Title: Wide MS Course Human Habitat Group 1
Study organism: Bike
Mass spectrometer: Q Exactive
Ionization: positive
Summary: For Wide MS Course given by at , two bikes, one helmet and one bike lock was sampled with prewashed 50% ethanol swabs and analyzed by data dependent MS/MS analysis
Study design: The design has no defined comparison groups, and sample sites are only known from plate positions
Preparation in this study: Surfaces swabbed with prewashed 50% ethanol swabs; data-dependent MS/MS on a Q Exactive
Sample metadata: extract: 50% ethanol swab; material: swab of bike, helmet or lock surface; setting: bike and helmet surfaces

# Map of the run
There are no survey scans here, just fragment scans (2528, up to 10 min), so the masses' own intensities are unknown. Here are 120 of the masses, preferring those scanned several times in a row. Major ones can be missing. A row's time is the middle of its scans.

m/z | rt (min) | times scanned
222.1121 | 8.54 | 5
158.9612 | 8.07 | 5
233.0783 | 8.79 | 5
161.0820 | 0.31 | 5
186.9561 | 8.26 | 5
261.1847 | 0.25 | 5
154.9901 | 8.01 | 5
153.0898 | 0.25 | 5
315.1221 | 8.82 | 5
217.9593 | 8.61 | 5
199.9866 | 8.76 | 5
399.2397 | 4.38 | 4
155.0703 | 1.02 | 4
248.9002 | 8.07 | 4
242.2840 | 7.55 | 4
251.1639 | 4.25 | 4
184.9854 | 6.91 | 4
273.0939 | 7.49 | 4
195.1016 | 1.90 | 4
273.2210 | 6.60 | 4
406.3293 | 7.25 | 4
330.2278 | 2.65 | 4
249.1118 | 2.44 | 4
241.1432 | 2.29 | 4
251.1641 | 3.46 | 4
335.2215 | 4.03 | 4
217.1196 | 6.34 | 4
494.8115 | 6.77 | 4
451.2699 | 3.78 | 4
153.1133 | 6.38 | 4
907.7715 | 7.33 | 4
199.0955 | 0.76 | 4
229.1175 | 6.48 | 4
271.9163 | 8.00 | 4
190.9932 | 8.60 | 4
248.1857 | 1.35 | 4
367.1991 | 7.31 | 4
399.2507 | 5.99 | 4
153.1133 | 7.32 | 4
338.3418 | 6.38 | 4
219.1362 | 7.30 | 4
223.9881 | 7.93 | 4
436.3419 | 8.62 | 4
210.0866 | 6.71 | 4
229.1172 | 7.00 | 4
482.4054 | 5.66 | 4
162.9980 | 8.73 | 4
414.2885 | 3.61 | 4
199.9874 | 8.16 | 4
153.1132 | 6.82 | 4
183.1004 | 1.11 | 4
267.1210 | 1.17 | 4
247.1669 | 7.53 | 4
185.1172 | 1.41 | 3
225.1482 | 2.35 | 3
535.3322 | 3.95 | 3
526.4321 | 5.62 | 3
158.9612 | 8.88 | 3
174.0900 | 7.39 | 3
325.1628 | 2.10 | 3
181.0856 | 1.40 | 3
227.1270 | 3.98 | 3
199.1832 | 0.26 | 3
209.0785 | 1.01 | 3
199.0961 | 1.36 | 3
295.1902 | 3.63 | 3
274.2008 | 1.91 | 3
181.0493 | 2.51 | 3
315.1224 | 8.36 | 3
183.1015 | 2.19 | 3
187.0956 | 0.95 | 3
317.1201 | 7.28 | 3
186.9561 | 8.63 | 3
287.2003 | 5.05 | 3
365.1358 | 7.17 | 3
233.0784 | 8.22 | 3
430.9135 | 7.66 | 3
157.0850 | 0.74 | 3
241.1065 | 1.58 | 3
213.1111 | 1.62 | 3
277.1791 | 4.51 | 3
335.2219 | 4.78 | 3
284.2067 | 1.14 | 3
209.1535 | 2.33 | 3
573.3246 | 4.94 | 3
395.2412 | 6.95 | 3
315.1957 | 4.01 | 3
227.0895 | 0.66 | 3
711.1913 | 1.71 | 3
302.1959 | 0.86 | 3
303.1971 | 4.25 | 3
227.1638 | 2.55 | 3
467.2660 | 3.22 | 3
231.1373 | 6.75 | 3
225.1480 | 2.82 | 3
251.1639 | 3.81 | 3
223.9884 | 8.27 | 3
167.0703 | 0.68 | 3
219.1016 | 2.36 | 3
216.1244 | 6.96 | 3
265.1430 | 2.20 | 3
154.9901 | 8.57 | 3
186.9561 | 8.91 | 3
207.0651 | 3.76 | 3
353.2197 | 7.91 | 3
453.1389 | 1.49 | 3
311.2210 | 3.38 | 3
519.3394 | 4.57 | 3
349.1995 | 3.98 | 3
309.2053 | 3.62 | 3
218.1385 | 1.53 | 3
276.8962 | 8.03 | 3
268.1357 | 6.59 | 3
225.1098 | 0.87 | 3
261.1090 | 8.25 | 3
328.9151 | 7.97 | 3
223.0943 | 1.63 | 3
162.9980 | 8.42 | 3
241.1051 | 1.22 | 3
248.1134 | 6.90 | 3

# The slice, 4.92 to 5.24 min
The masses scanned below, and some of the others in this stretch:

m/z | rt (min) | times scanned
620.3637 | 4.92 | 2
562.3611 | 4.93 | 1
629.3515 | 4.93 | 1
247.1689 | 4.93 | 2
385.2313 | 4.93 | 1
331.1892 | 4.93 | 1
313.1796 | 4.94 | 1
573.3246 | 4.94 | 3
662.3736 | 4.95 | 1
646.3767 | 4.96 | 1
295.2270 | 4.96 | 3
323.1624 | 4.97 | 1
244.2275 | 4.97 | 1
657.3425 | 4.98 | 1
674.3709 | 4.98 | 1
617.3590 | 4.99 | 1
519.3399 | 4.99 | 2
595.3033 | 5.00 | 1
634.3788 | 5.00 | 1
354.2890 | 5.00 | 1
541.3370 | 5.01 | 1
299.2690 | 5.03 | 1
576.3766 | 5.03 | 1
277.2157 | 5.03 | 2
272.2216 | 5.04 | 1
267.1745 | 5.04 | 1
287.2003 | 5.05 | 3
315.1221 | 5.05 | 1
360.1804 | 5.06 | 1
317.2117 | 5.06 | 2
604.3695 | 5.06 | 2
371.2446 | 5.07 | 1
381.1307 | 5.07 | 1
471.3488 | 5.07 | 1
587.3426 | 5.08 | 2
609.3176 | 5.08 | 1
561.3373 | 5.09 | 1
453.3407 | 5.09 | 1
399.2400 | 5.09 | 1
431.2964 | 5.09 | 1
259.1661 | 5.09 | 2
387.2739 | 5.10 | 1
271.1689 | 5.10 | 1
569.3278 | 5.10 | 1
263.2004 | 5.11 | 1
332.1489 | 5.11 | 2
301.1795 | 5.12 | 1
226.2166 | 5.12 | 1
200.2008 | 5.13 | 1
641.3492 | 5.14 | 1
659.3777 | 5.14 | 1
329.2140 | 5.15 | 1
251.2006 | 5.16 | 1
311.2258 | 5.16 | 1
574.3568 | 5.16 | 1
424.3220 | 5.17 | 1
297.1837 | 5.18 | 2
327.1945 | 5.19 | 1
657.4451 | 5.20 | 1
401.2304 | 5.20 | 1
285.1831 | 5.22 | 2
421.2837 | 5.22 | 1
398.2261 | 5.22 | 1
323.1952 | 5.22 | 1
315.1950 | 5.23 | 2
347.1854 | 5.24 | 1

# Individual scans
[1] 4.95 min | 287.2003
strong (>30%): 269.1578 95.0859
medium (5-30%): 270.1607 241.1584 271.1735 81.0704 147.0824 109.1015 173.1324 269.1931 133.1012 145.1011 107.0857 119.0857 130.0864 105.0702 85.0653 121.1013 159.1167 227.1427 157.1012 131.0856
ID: Neutral losses: C2H6O to 241.1584. Fragments with one fitting formula: 173.1324 C13H17+, 159.1167 C12H15+, 157.1012 C12H13+, 145.1011 C11H13+, 131.0856 C10H11+, 119.0857 C9H11+, 109.1015 C8H13+, 107.0857 C8H11+, 105.0702 C8H9+, 95.0859 C7H11+, 85.0653 C5H9O+, 81.0704 C6H9+.

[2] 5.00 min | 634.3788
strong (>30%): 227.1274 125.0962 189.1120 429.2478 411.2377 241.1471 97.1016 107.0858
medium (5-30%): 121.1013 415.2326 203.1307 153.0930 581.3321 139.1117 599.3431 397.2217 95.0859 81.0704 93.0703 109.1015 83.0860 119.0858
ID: Ion formula C31H56NO12+; adduct and structure open.
Fragment ions:
81.0704 C6H9+
83.0860 C6H11+
93.0703 C7H9+
95.0859 C7H11+
97.1016 C7H13+
107.0858 C8H11+
109.1015 C8H13+
119.0858 C9H11+
139.1117 C9H15O+
189.1120 C9H17O4+
203.1307 C13H17NO+•
227.1274 C12H19O4+
241.1471 C16H19NO+•
397.2217 C21H33O7+
411.2377 C22H35O7+
415.2326 C21H35O8+
429.2478 C22H37O8+
581.3321 C31H49O10+ (2 H2O + NH3 lost)
599.3431 C31H51O11+ (H2O + NH3 lost)

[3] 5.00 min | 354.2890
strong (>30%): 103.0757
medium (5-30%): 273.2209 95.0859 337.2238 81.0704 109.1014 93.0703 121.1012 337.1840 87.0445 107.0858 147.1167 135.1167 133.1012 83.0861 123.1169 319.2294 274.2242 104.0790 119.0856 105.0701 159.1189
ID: Fragments with one fitting formula: 147.1167 C11H15+, 135.1167 C10H15+, 123.1169 C9H15+, 119.0856 C9H11+, 109.1014 C8H13+, 107.0858 C8H11+, 105.0701 C8H9+, 103.0757 C5H11O2+, 95.0859 C7H11+, 93.0703 C7H9+, 87.0445 C4H7O2+, 83.0861 C6H11+, 81.0704 C6H9+.

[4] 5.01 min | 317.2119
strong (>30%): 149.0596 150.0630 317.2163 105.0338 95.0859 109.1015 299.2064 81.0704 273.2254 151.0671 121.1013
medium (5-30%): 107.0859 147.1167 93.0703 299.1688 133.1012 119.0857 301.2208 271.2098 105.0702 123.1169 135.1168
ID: Fragments with one fitting formula: 147.1167 C11H15+, 135.1168 C10H15+, 123.1169 C9H15+, 119.0857 C9H11+, 109.1015 C8H13+, 107.0859 C8H11+, 105.0702 C8H9+, 95.0859 C7H11+, 93.0703 C7H9+, 81.0704 C6H9+.

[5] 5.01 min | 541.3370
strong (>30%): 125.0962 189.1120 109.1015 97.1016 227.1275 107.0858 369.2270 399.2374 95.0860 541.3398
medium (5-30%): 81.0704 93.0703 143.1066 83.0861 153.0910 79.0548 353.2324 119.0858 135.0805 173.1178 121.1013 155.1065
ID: The ion is best explained as C29H49O9+.
Fragment ions:
79.0548 C6H7+
81.0704 C6H9+
83.0861 C6H11+
93.0703 C7H9+
95.0860 C7H11+
97.1016 C7H13+
107.0858 C8H11+
109.1015 C8H13+
119.0858 C9H11+
143.1066 C8H15O2+
153.0910 C9H13O2+
155.1065 C9H15O2+
173.1178 C9H17O3+
189.1120 C9H17O4+
227.1275 C12H19O4+
353.2324 C20H33O5+
369.2270 C20H33O6+
399.2374 C21H35O7+
541.3398 precursor

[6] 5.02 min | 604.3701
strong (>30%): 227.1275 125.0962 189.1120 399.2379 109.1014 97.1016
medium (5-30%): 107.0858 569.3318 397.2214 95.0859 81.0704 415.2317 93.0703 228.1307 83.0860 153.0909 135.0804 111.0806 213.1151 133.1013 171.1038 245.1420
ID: Best ion formula, uncertain: C30H54NO11+.
Fragment ions:
81.0704 C6H9+
83.0860 C6H11+
93.0703 C7H9+
95.0859 C7H11+
97.1016 C7H13+
107.0858 C8H11+
109.1014 C8H13+
111.0806 C7H11O+
153.0909 C9H13O2+
171.1038 C12H13N+•
189.1120 C9H17O4+
213.1151 C14H15NO+•
227.1275 C12H19O4+
245.1420 C15H19NO2+•
397.2214 C21H33O7+
399.2379 C21H35O7+
415.2317 C21H35O8+
569.3318 C30H49O10+ (H2O + NH3 lost)

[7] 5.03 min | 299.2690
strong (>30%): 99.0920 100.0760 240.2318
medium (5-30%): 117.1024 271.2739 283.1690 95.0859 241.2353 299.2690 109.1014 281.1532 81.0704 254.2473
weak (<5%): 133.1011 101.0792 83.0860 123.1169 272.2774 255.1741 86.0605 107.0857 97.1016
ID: C17H35N2O2+; most likely C17H34N2O2 as [M+H]+. No structure assigned.
Fragment ions:
81.0704 C6H9+
95.0859 C7H11+
99.0920 C5H11N2+
100.0760 C5H10NO+
109.1014 C8H13+
117.1024 C5H13N2O+
240.2318 C15H30NO+ (C2H5NO lost)
254.2473 C16H32NO+ (CH3NO lost)
271.2739 C16H35N2O+ (CO lost)
299.2690 precursor
Candidates for C17H34N2O2 [M+H]+, with the chance of each:
CCCCCCCCCCCC(=O)NCCCN(C)C=O (in silico) 0.08
CCCCCCCCCCCC(=O)NCCCCNC=O (in silico) 0.03
something else 0.89

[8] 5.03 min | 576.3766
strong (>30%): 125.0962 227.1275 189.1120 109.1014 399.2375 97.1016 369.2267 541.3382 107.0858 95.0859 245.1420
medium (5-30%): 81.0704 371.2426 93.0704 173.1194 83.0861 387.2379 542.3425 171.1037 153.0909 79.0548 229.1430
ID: Ion formula C29H54NO10+; adduct and structure open.
Fragment ions:
79.0548 C6H7+
81.0704 C6H9+
83.0861 C6H11+
93.0704 C7H9+
95.0859 C7H11+
97.1016 C7H13+
107.0858 C8H11+
109.1014 C8H13+
153.0909 C9H13O2+
171.1037 C12H13N+•
173.1194 C12H15N+•
189.1120 C9H17O4+
227.1275 C12H19O4+
229.1430 C12H21O4+
245.1420 C15H19NO2+•
369.2267 C20H33O6+
371.2426 C20H35O6+
387.2379 C20H35O7+
399.2375 C21H35O7+
541.3382 C29H49O9+ (H2O + NH3 lost)

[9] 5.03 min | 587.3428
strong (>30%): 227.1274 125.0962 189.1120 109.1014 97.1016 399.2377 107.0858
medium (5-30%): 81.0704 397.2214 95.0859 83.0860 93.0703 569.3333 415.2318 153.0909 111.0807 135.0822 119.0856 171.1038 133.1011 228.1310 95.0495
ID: Best ion formula, uncertain: C30H51O11+.
Fragment ions:
81.0704 C6H9+
83.0860 C6H11+
93.0703 C7H9+
95.0495 C6H7O+
95.0859 C7H11+
97.1016 C7H13+
107.0858 C8H11+
109.1014 C8H13+
111.0807 C7H11O+
119.0856 C9H11+
153.0909 C9H13O2+
189.1120 C9H17O4+
227.1274 C12H19O4+
397.2214 C21H33O7+
399.2377 C21H35O7+
415.2318 C21H35O8+
569.3333 C30H49O10+ (H2O lost)

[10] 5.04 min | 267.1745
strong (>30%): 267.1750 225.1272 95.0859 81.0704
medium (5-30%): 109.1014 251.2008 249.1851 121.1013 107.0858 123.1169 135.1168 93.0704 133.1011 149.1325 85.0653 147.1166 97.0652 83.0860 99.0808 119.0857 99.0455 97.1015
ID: Neutral losses: C3H6 to 225.1272. Candidate ion formulas, none certain: C19H23O+, score 0.67. If C19H23O+: peaks explained: 225.1272 C16H17O+, 149.1325 C11H17+, 147.1166 C11H15+, 135.1168 C10H15+, 123.1169 C9H15+, 119.0857 C9H11+, 109.1014 C8H13+, 107.0858 C8H11+, 99.0808 C6H11O+, 97.1015 C7H13+, 97.0652 C6H9O+, 95.0859 C7H11+, 93.0704 C7H9+, 85.0653 C5H9O+, 83.0860 C6H11+, 81.0704 C6H9+.

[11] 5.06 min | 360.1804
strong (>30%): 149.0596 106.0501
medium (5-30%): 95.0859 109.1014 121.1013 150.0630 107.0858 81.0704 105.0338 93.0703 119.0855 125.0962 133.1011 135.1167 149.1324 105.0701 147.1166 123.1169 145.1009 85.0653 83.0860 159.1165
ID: Best ion formula, uncertain: C20H26NO5+. This scan alone may not settle the call.
Fragment ions:
81.0704 C6H9+
83.0860 C6H11+
85.0653 C5H9O+
93.0703 C7H9+
95.0859 C7H11+
105.0338 C7H5O+
105.0701 C8H9+
107.0858 C8H11+
109.1014 C8H13+
119.0855 C9H11+
123.1169 C9H15+
135.1167 C10H15+
145.1009 C11H13+
147.1166 C11H15+
149.0596 C9H9O2+
149.1324 C11H17+
159.1165 C12H15+

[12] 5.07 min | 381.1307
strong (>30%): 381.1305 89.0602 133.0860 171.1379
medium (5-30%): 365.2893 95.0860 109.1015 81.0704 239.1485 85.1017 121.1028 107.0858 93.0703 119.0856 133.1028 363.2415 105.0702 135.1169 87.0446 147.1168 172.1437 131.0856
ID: [M+Na]+ of C20H22O6, probably Triethylene glycol dibenzoate, O=C(OCCOCCOCCOC(=O)c1ccccc1)c1ccccc1. Another ion of the same compound would help confirm this.
Fragment ions:
81.0704 C6H9+
85.1017 C6H13+
87.0446 C4H7O2+
89.0602 C4H9O2+
93.0703 C7H9+
95.0860 C7H11+
105.0702 C8H9+
107.0858 C8H11+
109.1015 C8H13+
119.0856 C9H11+
131.0856 C10H11+
135.1169 C10H15+
147.1168 C11H15+
381.1305 precursor

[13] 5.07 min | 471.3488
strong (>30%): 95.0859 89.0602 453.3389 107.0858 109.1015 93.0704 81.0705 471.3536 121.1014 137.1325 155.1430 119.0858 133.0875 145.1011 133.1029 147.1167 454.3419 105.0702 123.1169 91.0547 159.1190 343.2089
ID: Neutral losses: H2O to 453.3389. Fragments with one fitting formula: 155.1430 C10H19O+, 147.1167 C11H15+, 145.1011 C11H13+, 137.1325 C10H17+, 123.1169 C9H15+, 119.0858 C9H11+, 109.1015 C8H13+, 107.0858 C8H11+, 105.0702 C8H9+, 95.0859 C7H11+, 93.0704 C7H9+, 91.0547 C7H7+, 89.0602 C4H9O2+, 81.0705 C6H9+.

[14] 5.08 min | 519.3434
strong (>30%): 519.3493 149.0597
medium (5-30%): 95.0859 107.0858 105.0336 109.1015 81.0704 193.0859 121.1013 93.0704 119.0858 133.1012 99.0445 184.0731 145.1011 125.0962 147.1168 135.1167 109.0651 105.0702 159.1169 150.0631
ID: Fragments with one fitting formula: 159.1169 C12H15+, 147.1168 C11H15+, 145.1011 C11H13+, 135.1167 C10H15+, 119.0858 C9H11+, 109.1015 C8H13+, 109.0651 C7H9O+, 107.0858 C8H11+, 105.0702 C8H9+, 99.0445 C5H7O2+, 95.0859 C7H11+, 93.0704 C7H9+, 81.0704 C6H9+. Candidate ion formulas, none certain: C27H52O7P+, score 0.47; C29H47N2O6+, score 0.16.

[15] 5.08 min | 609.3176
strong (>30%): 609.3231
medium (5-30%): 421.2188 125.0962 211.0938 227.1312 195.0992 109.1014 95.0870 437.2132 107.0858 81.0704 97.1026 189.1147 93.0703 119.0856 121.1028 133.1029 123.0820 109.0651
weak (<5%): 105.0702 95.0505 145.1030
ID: Fragments with one fitting formula: 119.0856 C9H11+, 109.1014 C8H13+, 109.0651 C7H9O+, 107.0858 C8H11+, 105.0702 C8H9+, 93.0703 C7H9+, 81.0704 C6H9+.

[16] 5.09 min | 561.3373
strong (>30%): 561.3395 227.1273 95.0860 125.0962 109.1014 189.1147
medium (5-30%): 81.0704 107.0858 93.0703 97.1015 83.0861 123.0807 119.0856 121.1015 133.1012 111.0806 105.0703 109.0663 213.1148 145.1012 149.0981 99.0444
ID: Candidate ion formulas, none certain: C27H49N2O10+, score 0.54. If C27H49N2O10+: fragments: 227.1273 C12H19O4+, 145.1012 C11H13+, 119.0856 C9H11+, 111.0806 C7H11O+, 109.1014 C8H13+, 107.0858 C8H11+, 105.0703 C8H9+, 99.0444 C5H7O2+, 97.1015 C7H13+, 95.0860 C7H11+, 93.0703 C7H9+, 83.0861 C6H11+, 81.0704 C6H9+. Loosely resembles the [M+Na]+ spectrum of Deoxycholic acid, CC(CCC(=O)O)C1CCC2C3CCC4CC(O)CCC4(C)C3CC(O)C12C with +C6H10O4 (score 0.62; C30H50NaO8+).

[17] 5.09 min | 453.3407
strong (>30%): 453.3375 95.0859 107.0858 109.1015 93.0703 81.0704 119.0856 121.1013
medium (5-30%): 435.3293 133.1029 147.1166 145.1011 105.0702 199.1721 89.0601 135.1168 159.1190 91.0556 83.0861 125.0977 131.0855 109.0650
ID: Fragments with one fitting formula: 147.1166 C11H15+, 145.1011 C11H13+, 135.1168 C10H15+, 131.0855 C10H11+, 119.0856 C9H11+, 109.1015 C8H13+, 109.0650 C7H9O+, 107.0858 C8H11+, 105.0702 C8H9+, 95.0859 C7H11+, 93.0703 C7H9+, 89.0601 C4H9O2+, 83.0861 C6H11+, 81.0704 C6H9+.

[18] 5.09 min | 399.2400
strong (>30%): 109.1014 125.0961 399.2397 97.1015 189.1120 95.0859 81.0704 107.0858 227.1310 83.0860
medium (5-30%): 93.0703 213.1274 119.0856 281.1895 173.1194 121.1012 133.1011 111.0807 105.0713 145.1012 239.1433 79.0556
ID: Fragments with one fitting formula: 145.1012 C11H13+, 119.0856 C9H11+, 111.0807 C7H11O+, 109.1014 C8H13+, 107.0858 C8H11+, 97.1015 C7H13+, 95.0859 C7H11+, 93.0703 C7H9+, 83.0860 C6H11+, 81.0704 C6H9+.

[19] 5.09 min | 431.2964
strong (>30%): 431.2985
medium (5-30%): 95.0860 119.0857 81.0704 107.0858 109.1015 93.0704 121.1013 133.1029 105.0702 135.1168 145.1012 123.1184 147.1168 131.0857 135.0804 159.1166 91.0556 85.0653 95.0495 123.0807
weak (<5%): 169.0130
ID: Fragments with one fitting formula: 159.1166 C12H15+, 147.1168 C11H15+, 145.1012 C11H13+, 135.1168 C10H15+, 131.0857 C10H11+, 119.0857 C9H11+, 109.1015 C8H13+, 107.0858 C8H11+, 105.0702 C8H9+, 95.0860 C7H11+, 95.0495 C6H7O+, 93.0704 C7H9+, 85.0653 C5H9O+, 81.0704 C6H9+.

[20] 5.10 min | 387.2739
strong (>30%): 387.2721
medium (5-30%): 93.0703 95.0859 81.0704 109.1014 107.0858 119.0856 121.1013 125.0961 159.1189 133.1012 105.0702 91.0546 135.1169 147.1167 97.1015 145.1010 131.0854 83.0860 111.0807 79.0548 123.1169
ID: Level 3: related to the [M+H]+ ion of Lagochilin, CC1CCC2C(C)(CO)C(O)CCC2(C)C12CCC(CO)(CCO)O2, with +CH2O (+30.0106 Da). Likely C21H38O6, observed as [M+H]+. The scaffold is a hypothesis.
Fragment ions:
79.0548 C6H7+
81.0704 C6H9+
83.0860 C6H11+
91.0546 C7H7+
93.0703 C7H9+
95.0859 C7H11+
105.0702 C8H9+
107.0858 C8H11+
109.1014 C8H13+
111.0807 C7H11O+
119.0856 C9H11+
123.1169 C9H15+
131.0854 C10H11+
135.1169 C10H15+
145.1010 C11H13+
147.1167 C11H15+
387.2721 precursor

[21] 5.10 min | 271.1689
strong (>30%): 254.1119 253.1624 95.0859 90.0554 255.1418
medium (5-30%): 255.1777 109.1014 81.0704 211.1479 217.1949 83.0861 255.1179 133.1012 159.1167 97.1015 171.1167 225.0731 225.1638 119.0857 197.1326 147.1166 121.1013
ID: Neutral losses: CH2O2 to 225.1638, C2H4O2 to 211.1479. Fragments with one fitting formula: 171.1167 C13H15+, 159.1167 C12H15+, 147.1166 C11H15+, 119.0857 C9H11+, 109.1014 C8H13+, 97.1015 C7H13+, 95.0859 C7H11+, 83.0861 C6H11+, 81.0704 C6H9+.

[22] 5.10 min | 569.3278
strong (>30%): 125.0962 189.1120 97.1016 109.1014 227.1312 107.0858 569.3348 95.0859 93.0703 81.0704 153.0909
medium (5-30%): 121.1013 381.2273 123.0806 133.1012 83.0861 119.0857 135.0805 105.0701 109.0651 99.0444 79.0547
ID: Candidate ion formulas, none certain: C25H49N2O12+, score 0.62; C28H50NaO10+, score 0.11. The first would be C25H48N2O12 as [M+H]+. If C25H49N2O12+: assigned ions: 189.1120 C9H17O4+, 153.0909 C9H13O2+, 119.0857 C9H11+, 109.1014 C8H13+, 109.0651 C7H9O+, 107.0858 C8H11+, 105.0701 C8H9+, 99.0444 C5H7O2+, 97.1016 C7H13+, 95.0859 C7H11+, 93.0703 C7H9+, 83.0861 C6H11+, 81.0704 C6H9+, 79.0547 C6H7+.

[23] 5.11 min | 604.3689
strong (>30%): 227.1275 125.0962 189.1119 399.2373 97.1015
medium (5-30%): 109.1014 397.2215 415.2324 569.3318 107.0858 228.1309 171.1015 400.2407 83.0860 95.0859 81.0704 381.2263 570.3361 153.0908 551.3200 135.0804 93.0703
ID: Best ion formula, uncertain: C30H54NO11+.
Fragment ions:
81.0704 C6H9+
83.0860 C6H11+
93.0703 C7H9+
95.0859 C7H11+
97.1015 C7H13+
107.0858 C8H11+
109.1014 C8H13+
153.0908 C9H13O2+
171.1015 C9H15O3+
189.1119 C9H17O4+
227.1275 C12H19O4+
381.2263 C21H33O6+
397.2215 C21H33O7+
399.2373 C21H35O7+
415.2324 C21H35O8+
551.3200 C30H47O9+ (2 H2O + NH3 lost)
569.3318 C30H49O10+ (H2O + NH3 lost)

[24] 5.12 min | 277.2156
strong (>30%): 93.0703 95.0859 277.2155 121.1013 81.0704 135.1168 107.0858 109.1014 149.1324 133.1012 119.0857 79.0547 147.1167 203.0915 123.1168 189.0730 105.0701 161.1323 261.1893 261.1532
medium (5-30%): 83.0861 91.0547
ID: Ion formula C18H29O2+; adduct and structure open. This scan alone may not settle the call.
Fragment ions:
79.0547 C6H7+
81.0704 C6H9+
83.0861 C6H11+
91.0547 C7H7+
93.0703 C7H9+
95.0859 C7H11+
105.0701 C8H9+
107.0858 C8H11+
109.1014 C8H13+
119.0857 C9H11+
123.1168 C9H15+
135.1168 C10H15+
147.1167 C11H15+
149.1324 C11H17+
161.1323 C12H17+
277.2155 precursor

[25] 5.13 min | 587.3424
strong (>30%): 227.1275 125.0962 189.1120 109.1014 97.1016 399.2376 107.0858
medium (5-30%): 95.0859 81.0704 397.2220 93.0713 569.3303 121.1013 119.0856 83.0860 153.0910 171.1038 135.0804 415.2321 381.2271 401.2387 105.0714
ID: Best ion formula, uncertain: C30H51O11+.
Fragment ions:
81.0704 C6H9+
83.0860 C6H11+
95.0859 C7H11+
97.1016 C7H13+
107.0858 C8H11+
109.1014 C8H13+
119.0856 C9H11+
153.0910 C9H13O2+
189.1120 C9H17O4+
227.1275 C12H19O4+
381.2271 C21H33O6+
397.2220 C21H33O7+
399.2376 C21H35O7+
401.2387 C17H37O10+
415.2321 C21H35O8+
569.3303 C30H49O10+ (H2O lost)

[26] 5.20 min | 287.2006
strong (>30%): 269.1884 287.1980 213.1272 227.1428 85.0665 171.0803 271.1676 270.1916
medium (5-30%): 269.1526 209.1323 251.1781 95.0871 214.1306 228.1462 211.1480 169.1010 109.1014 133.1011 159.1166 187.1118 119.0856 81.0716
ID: Fragments with one fitting formula: 169.1010 C13H13+, 159.1166 C12H15+, 119.0856 C9H11+, 109.1014 C8H13+.

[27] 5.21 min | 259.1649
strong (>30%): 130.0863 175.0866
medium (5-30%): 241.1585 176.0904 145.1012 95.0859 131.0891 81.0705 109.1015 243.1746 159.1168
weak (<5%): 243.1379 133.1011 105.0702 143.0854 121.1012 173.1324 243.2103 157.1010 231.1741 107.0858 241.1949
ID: Ion formula C12H23N2O4+; adduct and structure open.
Fragment ions:
81.0705 C6H9+
95.0859 C7H11+
105.0702 C8H9+
107.0858 C8H11+
109.1015 C8H13+
130.0863 C6H12NO2+
143.0854 C11H11+
145.1012 C11H13+
175.0866 C10H11N2O+

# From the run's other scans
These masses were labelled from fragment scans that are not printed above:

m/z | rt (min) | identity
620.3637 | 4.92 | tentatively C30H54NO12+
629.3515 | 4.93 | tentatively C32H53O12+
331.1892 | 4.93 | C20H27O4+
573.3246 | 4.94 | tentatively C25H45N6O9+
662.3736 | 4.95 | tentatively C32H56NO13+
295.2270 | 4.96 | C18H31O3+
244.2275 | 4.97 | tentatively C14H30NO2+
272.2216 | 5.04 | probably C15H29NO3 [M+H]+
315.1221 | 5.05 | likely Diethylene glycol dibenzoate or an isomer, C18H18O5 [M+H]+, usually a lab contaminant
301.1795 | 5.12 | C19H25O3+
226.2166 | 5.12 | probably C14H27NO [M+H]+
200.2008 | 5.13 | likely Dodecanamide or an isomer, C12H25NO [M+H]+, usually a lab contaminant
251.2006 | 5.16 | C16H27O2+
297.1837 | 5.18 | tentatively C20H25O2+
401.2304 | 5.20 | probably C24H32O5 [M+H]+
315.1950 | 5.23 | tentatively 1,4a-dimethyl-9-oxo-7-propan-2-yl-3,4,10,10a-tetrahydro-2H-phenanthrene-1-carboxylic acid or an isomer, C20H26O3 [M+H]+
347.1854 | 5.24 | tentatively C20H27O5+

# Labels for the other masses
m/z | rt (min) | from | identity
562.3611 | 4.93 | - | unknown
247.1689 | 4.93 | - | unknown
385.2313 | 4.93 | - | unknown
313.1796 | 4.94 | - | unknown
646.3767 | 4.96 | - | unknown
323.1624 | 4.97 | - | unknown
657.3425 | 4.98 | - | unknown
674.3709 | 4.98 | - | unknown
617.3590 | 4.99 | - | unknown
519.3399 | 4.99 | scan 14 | unknown
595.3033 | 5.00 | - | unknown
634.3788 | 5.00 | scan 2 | C31H56NO12+
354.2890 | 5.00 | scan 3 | unknown
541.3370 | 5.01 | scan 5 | C29H49O9+
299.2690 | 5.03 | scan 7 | probably C17H34N2O2 [M+H]+
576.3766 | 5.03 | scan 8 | C29H54NO10+
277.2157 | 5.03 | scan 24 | probably C18H29O2+
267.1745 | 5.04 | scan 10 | unknown
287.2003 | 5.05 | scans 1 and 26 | unknown
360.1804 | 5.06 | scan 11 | tentatively C20H26NO5+
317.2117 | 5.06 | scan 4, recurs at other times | unknown (perhaps background, or a peak's tail)
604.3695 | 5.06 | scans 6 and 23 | tentatively C30H54NO11+
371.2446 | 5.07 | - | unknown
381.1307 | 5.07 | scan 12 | likely Triethylene glycol dibenzoate, C20H22O6 [M+Na]+, usually a lab contaminant
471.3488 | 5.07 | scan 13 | unknown
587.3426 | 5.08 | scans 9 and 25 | tentatively C30H51O11+
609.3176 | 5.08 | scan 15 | unknown
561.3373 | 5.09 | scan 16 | unknown
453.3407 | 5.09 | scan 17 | unknown
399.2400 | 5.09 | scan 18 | unknown
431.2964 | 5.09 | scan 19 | unknown
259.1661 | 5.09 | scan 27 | C12H23N2O4+
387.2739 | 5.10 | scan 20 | probably C21H38O6 [M+H]+
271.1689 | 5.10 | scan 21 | unknown
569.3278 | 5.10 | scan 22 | unknown
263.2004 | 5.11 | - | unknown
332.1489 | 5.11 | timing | probably [M+NH4]+ of the molecule that gives 315.1221 (likely Diethylene glycol dibenzoate or an isomer), usually a lab contaminant
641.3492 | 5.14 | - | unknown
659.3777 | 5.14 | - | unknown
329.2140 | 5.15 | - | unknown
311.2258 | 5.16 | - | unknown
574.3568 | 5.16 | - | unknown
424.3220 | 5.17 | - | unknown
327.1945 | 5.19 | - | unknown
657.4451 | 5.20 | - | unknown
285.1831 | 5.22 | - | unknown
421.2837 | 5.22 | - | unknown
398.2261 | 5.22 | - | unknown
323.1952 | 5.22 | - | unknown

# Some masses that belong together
- At 5.05 min, 2 masses probably come from one molecule, likely Diethylene glycol dibenzoate or an isomer (C18H18O5), usually a lab contaminant: 315.1221 [M+H]+ and 332.1489 [M+NH4]+.